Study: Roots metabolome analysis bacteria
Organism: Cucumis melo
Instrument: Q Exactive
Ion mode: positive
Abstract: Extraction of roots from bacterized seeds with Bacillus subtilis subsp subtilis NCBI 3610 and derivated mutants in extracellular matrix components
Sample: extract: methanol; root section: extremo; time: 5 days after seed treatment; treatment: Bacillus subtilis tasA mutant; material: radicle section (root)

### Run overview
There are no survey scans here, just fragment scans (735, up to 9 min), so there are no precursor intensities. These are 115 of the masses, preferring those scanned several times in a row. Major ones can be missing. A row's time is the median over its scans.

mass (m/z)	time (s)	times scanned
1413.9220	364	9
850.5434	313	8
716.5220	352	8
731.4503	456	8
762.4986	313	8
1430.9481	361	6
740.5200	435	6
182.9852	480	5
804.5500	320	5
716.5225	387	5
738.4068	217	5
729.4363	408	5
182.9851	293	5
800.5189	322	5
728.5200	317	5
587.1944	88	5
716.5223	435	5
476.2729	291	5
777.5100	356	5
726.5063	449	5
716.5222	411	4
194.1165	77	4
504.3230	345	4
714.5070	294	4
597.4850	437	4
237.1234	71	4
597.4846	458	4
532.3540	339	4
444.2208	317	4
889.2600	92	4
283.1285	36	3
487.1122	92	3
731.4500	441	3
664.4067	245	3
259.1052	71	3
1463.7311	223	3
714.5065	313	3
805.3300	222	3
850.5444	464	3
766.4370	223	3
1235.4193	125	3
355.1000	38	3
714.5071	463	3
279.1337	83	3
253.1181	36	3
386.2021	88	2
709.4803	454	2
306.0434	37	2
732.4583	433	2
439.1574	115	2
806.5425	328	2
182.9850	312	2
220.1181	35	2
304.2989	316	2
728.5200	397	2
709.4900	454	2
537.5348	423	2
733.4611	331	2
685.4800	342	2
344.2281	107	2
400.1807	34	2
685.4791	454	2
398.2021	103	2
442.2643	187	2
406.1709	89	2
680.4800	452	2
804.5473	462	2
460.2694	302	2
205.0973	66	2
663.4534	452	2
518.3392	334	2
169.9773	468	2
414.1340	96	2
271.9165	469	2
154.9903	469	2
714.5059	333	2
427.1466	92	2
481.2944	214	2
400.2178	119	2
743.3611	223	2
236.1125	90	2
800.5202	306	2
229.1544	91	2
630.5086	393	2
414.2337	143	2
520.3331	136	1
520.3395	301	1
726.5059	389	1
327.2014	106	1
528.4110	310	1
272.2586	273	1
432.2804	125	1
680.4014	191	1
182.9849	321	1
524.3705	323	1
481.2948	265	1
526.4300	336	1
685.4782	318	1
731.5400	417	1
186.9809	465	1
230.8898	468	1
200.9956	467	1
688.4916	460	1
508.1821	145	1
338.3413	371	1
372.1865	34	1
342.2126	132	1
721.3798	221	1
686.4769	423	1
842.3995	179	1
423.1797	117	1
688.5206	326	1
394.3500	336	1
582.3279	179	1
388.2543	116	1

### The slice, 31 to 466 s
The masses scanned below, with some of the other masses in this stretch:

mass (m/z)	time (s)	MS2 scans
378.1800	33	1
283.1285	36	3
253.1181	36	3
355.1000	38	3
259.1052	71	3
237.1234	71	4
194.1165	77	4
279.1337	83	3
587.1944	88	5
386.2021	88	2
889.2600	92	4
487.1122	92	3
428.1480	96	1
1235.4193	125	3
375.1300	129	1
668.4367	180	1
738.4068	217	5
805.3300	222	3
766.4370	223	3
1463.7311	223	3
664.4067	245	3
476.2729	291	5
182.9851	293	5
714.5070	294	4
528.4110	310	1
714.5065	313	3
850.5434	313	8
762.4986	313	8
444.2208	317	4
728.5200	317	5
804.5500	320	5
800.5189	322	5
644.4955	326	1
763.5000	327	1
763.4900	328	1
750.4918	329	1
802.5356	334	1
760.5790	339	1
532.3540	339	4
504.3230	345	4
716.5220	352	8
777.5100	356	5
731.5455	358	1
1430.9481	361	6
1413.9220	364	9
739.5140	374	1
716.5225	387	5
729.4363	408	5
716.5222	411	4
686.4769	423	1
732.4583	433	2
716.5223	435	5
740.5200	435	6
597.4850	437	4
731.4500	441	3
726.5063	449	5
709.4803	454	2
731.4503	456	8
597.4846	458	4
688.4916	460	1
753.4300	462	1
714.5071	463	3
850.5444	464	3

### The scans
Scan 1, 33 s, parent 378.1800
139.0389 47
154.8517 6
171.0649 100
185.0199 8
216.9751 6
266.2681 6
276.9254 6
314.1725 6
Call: By mass alone: 139.0389 C7H7O3+.

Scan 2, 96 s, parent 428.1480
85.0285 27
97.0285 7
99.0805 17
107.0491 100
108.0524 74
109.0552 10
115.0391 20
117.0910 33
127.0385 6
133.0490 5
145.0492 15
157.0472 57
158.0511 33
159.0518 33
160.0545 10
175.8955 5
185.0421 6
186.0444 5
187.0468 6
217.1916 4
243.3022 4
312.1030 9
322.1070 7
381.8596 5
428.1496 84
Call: By mass alone: 117.0910 C6H13O2+, 115.0391 C5H7O3+, 107.0491 C7H7O+, 99.0805 C6H11O+, 97.0285 C5H5O2+, 85.0285 C4H5O2+.

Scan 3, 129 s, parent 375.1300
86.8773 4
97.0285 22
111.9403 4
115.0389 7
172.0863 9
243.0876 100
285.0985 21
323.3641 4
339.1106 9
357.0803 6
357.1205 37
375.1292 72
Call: Likely formula C17H18N4O6 ([M+H]+, ion C17H19N4O6+). Estimated probability 0.95. Likely class: Pteridines and derivatives.
Peak formulas, by exact mass:
m/z 375.1292 precursor
m/z 357.1205 C17H17N4O5+ (loss of H2O)
m/z 285.0985 C14H13N4O3+ (loss of C3H6O3)
m/z 243.0876 C12H11N4O2+
m/z 172.0863 C10H10N3+
m/z 115.0389 C5H7O3+
m/z 97.0285 C5H5O2+

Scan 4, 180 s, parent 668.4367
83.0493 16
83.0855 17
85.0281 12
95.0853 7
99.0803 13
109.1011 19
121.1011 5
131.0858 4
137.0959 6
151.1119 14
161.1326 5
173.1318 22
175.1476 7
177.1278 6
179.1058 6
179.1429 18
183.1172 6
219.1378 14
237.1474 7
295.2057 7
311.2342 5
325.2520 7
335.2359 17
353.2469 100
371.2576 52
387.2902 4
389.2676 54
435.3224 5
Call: Likely formula C36H58O10 ([M+NH4]+, ion C36H62NO10+). Estimated probability 0.89.
Peak formulas, by exact mass:
m/z 389.2676 C24H37O4+
m/z 387.2902 C25H39O3+
m/z 371.2576 C24H35O3+
m/z 353.2469 C24H33O2+
m/z 335.2359 C24H31O+
m/z 325.2520 C23H33O+
m/z 295.2057 C21H27O+
m/z 237.1474 C14H21O3+
m/z 219.1378 C14H19O2+
m/z 183.1172 C14H15+
m/z 179.1429 C12H19O+
m/z 179.1058 C11H15O2+
m/z 177.1278 C12H17O+
m/z 175.1476 C13H19+
m/z 173.1318 C13H17+
m/z 161.1326 C12H17+
m/z 151.1119 C10H15O+
m/z 137.0959 C9H13O+
m/z 131.0858 C10H11+
m/z 121.1011 C9H13+
m/z 109.1011 C8H13+
m/z 99.0803 C6H11O+
m/z 95.0853 C7H11+
m/z 85.0281 C4H5O2+
m/z 83.0855 C6H11+
m/z 83.0493 C5H7O+

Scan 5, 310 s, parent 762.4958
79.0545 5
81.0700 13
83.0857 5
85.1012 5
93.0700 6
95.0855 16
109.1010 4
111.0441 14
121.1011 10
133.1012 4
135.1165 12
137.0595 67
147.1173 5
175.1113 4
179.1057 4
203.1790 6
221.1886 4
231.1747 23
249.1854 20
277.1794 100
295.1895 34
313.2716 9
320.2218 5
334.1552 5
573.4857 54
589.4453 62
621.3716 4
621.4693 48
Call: By mass alone: 147.1173 C11H15+, 135.1165 C10H15+, 121.1011 C9H13+, 111.0441 C6H7O2+, 95.0855 C7H11+, 93.0700 C7H9+, 83.0857 C6H11+, 81.0700 C6H9+.

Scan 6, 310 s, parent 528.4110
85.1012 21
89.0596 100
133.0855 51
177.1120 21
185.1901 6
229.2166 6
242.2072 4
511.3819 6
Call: [M+NH4]+ of C26H54O9; a weak lead is CCCCCCCCCCOCCOCCOCCOCCOCCOCCOCCOCCO or something close to it. Estimated probability 0.69.
Peak formulas, by exact mass:
m/z 511.3819 C26H55O9+ (loss of NH3)
m/z 229.2166 C14H29O2+
m/z 185.1901 C12H25O+
m/z 177.1120 C8H17O4+
m/z 133.0855 C6H13O3+
m/z 89.0596 C4H9O2+
m/z 85.1012 C6H13+

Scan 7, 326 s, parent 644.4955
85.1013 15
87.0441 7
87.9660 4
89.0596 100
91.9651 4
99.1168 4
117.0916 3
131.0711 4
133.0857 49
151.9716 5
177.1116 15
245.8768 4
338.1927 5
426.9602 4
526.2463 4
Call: Likely formula C32H66O11 ([M+NH4]+, ion C32H70NO11+). Estimated probability 0.86.
Peak formulas, by exact mass:
m/z 177.1116 C8H17O4+
m/z 133.0857 C6H13O3+
m/z 131.0711 C6H11O3+
m/z 89.0596 C4H9O2+
m/z 87.0441 C4H7O2+
m/z 85.1013 C6H13+
Chance of each structure for C32H66O11 [M+NH4]+:
CCCCCCCCCCCCOCCOCCOCCOCCOCCOCCOCCOCCOCCOCCO 0.37
CC(C)CC(C)CC(CC(C)C)OCCOCCOCCOCCOCCOCCOCCOCCOCCOCCO 0.06
CCCCCCCCCCC(C)OCCOCCOCCOCCOCCOCCOCCOCCOCCOCCO (in silico) 0.04
none of these 0.53

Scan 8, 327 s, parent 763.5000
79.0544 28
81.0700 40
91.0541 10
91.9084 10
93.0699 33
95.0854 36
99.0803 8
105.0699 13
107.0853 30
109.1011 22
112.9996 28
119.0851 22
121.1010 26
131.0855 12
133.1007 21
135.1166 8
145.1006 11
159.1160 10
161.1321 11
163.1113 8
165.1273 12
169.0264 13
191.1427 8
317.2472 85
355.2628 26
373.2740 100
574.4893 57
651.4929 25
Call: By mass alone: 165.1273 C11H17O+, 161.1321 C12H17+, 159.1160 C12H15+, 145.1006 C11H13+, 135.1166 C10H15+, 133.1007 C10H13+, 131.0855 C10H11+, 121.1010 C9H13+, 119.0851 C9H11+, 109.1011 C8H13+, 107.0853 C8H11+, 105.0699 C8H9+, 99.0803 C6H11O+, 95.0854 C7H11+, 93.0699 C7H9+, 91.0541 C7H7+, 81.0700 C6H9+, 79.0544 C6H7+.

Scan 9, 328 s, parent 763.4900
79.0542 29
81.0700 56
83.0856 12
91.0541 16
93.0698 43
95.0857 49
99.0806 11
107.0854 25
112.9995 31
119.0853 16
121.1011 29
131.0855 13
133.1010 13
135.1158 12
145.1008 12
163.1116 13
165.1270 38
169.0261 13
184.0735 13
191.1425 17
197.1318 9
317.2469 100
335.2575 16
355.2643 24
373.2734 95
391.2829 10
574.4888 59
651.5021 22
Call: By mass alone: 163.1116 C11H15O+, 145.1008 C11H13+, 133.1010 C10H13+, 131.0855 C10H11+, 121.1011 C9H13+, 119.0853 C9H11+, 107.0854 C8H11+, 99.0806 C6H11O+, 95.0857 C7H11+, 93.0698 C7H9+, 91.0541 C7H7+, 83.0856 C6H11+, 81.0700 C6H9+, 79.0542 C6H7+.

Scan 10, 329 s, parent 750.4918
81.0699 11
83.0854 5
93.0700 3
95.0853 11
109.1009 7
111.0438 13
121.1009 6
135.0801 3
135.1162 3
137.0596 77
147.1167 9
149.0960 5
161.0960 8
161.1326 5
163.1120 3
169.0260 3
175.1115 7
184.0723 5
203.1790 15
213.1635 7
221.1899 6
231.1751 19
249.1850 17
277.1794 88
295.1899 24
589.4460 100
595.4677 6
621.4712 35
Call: Formula candidates: C38H73NO11P+ 0.29; C45H68NO8+ 0.08. By mass alone: 149.0960 C10H13O+, 147.1167 C11H15+, 121.1009 C9H13+, 109.1009 C8H13+, 95.0853 C7H11+, 81.0699 C6H9+.

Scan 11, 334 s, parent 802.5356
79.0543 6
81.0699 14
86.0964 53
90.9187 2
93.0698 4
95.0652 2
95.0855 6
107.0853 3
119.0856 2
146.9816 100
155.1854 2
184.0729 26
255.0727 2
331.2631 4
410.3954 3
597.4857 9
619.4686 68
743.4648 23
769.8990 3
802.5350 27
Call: Tentative composition C44H78NNaO8P+. Estimated probability 0.66.
Peak formulas, by exact mass:
m/z 802.5350 precursor
m/z 743.4648 C41H69NaO8P+ (loss of C3H9N)
m/z 146.9816 C2H5NaO4P+
m/z 95.0855 C7H11+
m/z 93.0698 C7H9+
m/z 86.0964 C5H12N+
m/z 81.0699 C6H9+
m/z 79.0543 C6H7+

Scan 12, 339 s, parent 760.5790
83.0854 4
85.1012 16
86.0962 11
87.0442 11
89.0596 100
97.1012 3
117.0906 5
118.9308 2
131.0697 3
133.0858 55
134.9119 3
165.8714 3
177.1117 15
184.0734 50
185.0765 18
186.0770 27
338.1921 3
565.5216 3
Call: By mass alone: 133.0858 C6H13O3+, 89.0596 C4H9O2+, 87.0442 C4H7O2+, 86.0962 C5H12N+, 85.1012 C6H13+.

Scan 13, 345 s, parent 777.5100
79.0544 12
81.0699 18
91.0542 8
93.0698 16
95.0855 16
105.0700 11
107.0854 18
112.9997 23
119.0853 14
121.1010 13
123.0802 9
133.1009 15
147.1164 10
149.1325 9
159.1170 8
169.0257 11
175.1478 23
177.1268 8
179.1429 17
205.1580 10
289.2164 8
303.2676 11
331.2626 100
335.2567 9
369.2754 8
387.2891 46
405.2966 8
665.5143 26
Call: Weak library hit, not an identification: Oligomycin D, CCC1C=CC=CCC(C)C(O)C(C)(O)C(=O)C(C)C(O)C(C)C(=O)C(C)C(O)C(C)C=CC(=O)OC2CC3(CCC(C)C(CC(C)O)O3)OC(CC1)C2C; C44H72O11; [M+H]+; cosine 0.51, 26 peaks. By mass alone: 159.1170 C12H15+, 149.1325 C11H17+, 147.1164 C11H15+, 133.1009 C10H13+, 121.1010 C9H13+, 119.0853 C9H11+, 107.0854 C8H11+, 105.0700 C8H9+, 95.0855 C7H11+, 93.0698 C7H9+, 91.0542 C7H7+, 81.0699 C6H9+, 79.0544 C6H7+.

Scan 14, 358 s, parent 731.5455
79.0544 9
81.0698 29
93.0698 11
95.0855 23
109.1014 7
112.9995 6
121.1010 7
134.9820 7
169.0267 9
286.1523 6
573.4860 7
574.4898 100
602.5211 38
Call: Tentative composition C40H77NO8P+. The selected precursor is its M+1 isotope peak. Estimated probability 0.54.

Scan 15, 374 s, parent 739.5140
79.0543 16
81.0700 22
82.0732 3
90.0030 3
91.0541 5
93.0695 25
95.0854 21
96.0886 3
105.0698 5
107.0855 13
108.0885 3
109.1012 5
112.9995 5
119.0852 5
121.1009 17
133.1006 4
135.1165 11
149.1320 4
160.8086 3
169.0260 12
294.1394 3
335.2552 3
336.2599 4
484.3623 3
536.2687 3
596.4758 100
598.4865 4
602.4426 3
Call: By mass alone: 135.1165 C10H15+, 121.1009 C9H13+, 119.0852 C9H11+, 107.0855 C8H11+, 95.0854 C7H11+, 93.0695 C7H9+, 81.0700 C6H9+, 79.0543 C6H7+.

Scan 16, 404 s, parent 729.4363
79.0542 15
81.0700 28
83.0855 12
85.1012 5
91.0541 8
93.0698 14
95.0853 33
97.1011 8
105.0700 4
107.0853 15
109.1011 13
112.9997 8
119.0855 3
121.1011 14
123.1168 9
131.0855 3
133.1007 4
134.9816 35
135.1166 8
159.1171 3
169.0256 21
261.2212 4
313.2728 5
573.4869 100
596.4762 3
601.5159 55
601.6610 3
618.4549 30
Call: By mass alone: 135.1166 C10H15+, 123.1168 C9H15+, 121.1011 C9H13+, 109.1011 C8H13+, 107.0853 C8H11+, 97.1011 C7H13+, 95.0853 C7H11+, 93.0698 C7H9+, 91.0541 C7H7+, 83.0855 C6H11+, 81.0700 C6H9+, 79.0542 C6H7+.

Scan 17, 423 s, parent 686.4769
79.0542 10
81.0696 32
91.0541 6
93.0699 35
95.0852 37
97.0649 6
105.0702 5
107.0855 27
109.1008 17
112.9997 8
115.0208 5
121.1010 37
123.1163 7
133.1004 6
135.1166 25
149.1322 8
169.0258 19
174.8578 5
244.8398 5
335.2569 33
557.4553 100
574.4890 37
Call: By mass alone: 149.1322 C11H17+, 135.1166 C10H15+, 133.1004 C10H13+, 123.1163 C9H15+, 121.1010 C9H13+, 109.1008 C8H13+, 107.0855 C8H11+, 105.0702 C8H9+, 97.0649 C6H9O+, 95.0852 C7H11+, 93.0699 C7H9+, 91.0541 C7H7+, 81.0696 C6H9+, 79.0542 C6H7+.

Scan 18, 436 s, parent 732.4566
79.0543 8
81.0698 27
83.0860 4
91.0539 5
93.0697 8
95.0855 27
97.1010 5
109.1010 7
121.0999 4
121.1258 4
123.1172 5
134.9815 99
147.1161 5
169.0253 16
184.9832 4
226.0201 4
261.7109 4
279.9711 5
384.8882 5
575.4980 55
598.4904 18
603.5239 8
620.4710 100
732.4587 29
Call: By mass alone: 109.1010 C8H13+, 97.1010 C7H13+, 95.0855 C7H11+, 93.0697 C7H9+, 91.0539 C7H7+, 81.0698 C6H9+, 79.0543 C6H7+.

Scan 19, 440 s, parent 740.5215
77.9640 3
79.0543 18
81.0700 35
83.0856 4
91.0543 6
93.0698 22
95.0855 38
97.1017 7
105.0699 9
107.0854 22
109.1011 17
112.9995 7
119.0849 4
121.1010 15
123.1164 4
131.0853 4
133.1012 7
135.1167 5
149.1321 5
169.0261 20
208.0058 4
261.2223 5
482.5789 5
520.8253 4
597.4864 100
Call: Tentative composition C41H75NO8P+. Estimated probability 0.66.
Peak formulas, by exact mass:
m/z 261.2223 C18H29O+
m/z 169.0261 C4H10O5P+
m/z 149.1321 C11H17+
m/z 135.1167 C10H15+
m/z 133.1012 C10H13+
m/z 131.0853 C10H11+
m/z 123.1164 C9H15+
m/z 121.1010 C9H13+
m/z 119.0849 C9H11+
m/z 112.9995 CH6O4P+
m/z 109.1011 C8H13+
m/z 107.0854 C8H11+
m/z 105.0699 C8H9+
m/z 97.1017 C7H13+
m/z 95.0855 C7H11+
m/z 93.0698 C7H9+
m/z 91.0543 C7H7+
m/z 83.0856 C6H11+
m/z 81.0700 C6H9+
m/z 79.0543 C6H7+

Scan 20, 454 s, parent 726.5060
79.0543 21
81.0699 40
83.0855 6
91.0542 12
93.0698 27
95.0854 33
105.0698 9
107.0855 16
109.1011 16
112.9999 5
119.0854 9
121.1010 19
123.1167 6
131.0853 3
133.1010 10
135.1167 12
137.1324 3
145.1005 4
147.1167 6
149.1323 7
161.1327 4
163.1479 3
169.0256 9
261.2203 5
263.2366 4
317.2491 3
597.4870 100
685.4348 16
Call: [M+NH4]+ of C40H69O8P; a weak lead is CCC=CCC=CCC=CCCCCCCCC(=O)OC(COC(=O)CCCCCCCC=CCC=CCCCCC)COP(=O)(O)OC or something close to it. Estimated probability 0.66.
Peak formulas, by exact mass:
m/z 263.2366 C18H31O+
m/z 261.2203 C18H29O+
m/z 169.0256 C4H10O5P+
m/z 161.1327 C12H17+
m/z 149.1323 C11H17+
m/z 147.1167 C11H15+
m/z 145.1005 C11H13+
m/z 135.1167 C10H15+
m/z 133.1010 C10H13+
m/z 123.1167 C9H15+
m/z 121.1010 C9H13+
m/z 119.0854 C9H11+
m/z 112.9999 CH6O4P+
m/z 109.1011 C8H13+
m/z 107.0855 C8H11+
m/z 105.0698 C8H9+
m/z 95.0854 C7H11+
m/z 93.0698 C7H9+
m/z 91.0542 C7H7+
m/z 83.0855 C6H11+
m/z 81.0699 C6H9+
m/z 79.0543 C6H7+

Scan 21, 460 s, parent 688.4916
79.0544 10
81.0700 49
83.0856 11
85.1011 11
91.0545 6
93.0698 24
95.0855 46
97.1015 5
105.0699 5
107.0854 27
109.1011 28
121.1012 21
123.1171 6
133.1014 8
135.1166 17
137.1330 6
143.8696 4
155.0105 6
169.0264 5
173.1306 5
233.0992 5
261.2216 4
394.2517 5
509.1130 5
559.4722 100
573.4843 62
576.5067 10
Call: [M+NH4]+ of C37H67O8P; a weak lead is CCC=CCC=CCC=CCCCCCCCCCC(=O)OC(COC(=O)CCCCCCCCCCCC)COP(=O)(O)OC or something close to it. Estimated probability 0.53.
Peak formulas, by exact mass:
m/z 559.4722 C36H63O4+
m/z 261.2216 C18H29O+
m/z 169.0264 C4H10O5P+
m/z 155.0105 C3H8O5P+
m/z 137.1330 C10H17+
m/z 135.1166 C10H15+
m/z 133.1014 C10H13+
m/z 123.1171 C9H15+
m/z 121.1012 C9H13+
m/z 109.1011 C8H13+
m/z 107.0854 C8H11+
m/z 105.0699 C8H9+
m/z 97.1015 C7H13+
m/z 95.0855 C7H11+
m/z 93.0698 C7H9+
m/z 91.0545 C7H7+
m/z 85.1011 C6H13+
m/z 83.0856 C6H11+
m/z 81.0700 C6H9+
m/z 79.0544 C6H7+

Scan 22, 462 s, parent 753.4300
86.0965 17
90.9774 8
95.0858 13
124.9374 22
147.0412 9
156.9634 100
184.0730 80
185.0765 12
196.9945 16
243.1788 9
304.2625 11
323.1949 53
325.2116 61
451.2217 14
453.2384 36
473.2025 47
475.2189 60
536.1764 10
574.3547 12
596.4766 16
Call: By mass alone: 95.0858 C7H11+, 86.0965 C5H12N+.

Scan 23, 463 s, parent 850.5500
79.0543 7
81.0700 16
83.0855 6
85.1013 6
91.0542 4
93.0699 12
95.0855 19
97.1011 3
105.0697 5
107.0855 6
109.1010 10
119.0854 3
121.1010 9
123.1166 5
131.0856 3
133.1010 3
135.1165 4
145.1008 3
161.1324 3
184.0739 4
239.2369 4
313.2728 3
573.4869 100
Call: By mass alone: 121.1010 C9H13+, 109.1010 C8H13+, 107.0855 C8H11+, 95.0855 C7H11+, 93.0699 C7H9+, 85.1013 C6H13+, 83.0855 C6H11+, 81.0700 C6H9+, 79.0543 C6H7+.

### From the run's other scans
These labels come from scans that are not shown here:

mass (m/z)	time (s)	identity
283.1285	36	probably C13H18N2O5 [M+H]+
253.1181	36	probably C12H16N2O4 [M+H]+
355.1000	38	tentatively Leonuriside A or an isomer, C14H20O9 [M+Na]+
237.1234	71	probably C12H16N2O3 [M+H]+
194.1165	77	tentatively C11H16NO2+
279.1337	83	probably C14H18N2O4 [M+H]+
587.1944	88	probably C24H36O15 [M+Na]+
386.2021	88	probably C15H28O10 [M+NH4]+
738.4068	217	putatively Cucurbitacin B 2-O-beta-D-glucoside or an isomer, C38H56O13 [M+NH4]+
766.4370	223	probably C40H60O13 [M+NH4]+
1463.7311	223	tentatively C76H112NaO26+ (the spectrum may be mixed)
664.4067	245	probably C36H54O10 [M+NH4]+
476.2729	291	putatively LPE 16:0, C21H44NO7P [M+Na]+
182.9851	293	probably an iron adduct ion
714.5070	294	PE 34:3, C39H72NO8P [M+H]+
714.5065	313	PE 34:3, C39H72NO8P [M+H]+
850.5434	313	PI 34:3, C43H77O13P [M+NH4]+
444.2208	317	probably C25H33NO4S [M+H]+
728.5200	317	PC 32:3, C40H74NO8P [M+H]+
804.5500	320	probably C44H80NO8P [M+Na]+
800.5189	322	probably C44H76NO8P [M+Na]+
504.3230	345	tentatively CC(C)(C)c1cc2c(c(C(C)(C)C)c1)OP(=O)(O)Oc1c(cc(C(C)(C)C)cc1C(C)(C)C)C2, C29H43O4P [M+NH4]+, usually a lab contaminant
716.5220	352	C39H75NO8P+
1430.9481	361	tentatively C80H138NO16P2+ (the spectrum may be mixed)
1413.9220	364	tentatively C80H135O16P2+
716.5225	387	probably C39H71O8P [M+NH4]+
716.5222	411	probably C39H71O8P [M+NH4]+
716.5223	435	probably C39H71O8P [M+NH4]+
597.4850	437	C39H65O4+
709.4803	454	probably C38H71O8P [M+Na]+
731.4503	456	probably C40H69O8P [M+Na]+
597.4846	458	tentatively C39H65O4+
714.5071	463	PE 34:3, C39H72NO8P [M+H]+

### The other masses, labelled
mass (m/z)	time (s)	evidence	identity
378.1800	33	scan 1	unknown
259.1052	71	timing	probably [M+Na]+ of the molecule that gives 237.1234 (C12H16N2O3)
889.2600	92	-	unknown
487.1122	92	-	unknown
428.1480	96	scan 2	unknown
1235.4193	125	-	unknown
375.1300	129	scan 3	probably C17H18N4O6 [M+H]+
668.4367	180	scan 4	probably C36H58O10 [M+NH4]+
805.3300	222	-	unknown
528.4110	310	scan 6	tentatively CCCCCCCCCCOCCOCCOCCOCCOCCOCCOCCOCCO or an isomer, C26H54O9 [M+NH4]+, usually a lab contaminant
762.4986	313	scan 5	unknown
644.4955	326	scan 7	probably C32H66O11 [M+NH4]+
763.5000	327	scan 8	unknown
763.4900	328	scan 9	unknown
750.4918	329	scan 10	unknown
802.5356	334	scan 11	tentatively C44H78NNaO8P+
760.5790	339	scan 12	unknown
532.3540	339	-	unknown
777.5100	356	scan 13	unknown
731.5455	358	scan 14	perhaps an isotope peak of C40H77NO8P+
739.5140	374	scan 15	unknown
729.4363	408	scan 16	unknown
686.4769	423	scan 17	unknown
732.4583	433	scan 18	unknown
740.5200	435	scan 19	tentatively C41H75NO8P+
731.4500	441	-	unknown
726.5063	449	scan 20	tentatively CCC=CCC=CCC=CCCCCCCCC(=O)OC(COC(=O)CCCCCCCC=CCC=CCCCCC)COP(=O)(O)OC or an isomer, C40H69O8P [M+NH4]+
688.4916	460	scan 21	tentatively CCC=CCC=CCC=CCCCCCCCCCC(=O)OC(COC(=O)CCCCCCCCCCCC)COP(=O)(O)OC or an isomer, C37H67O8P [M+NH4]+
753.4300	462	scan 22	unknown
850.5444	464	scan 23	unknown

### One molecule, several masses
- At 71 s, 2 masses probably come from one molecule, C12H16N2O3: 237.1234 [M+H]+ and 259.1052 [M+Na]+.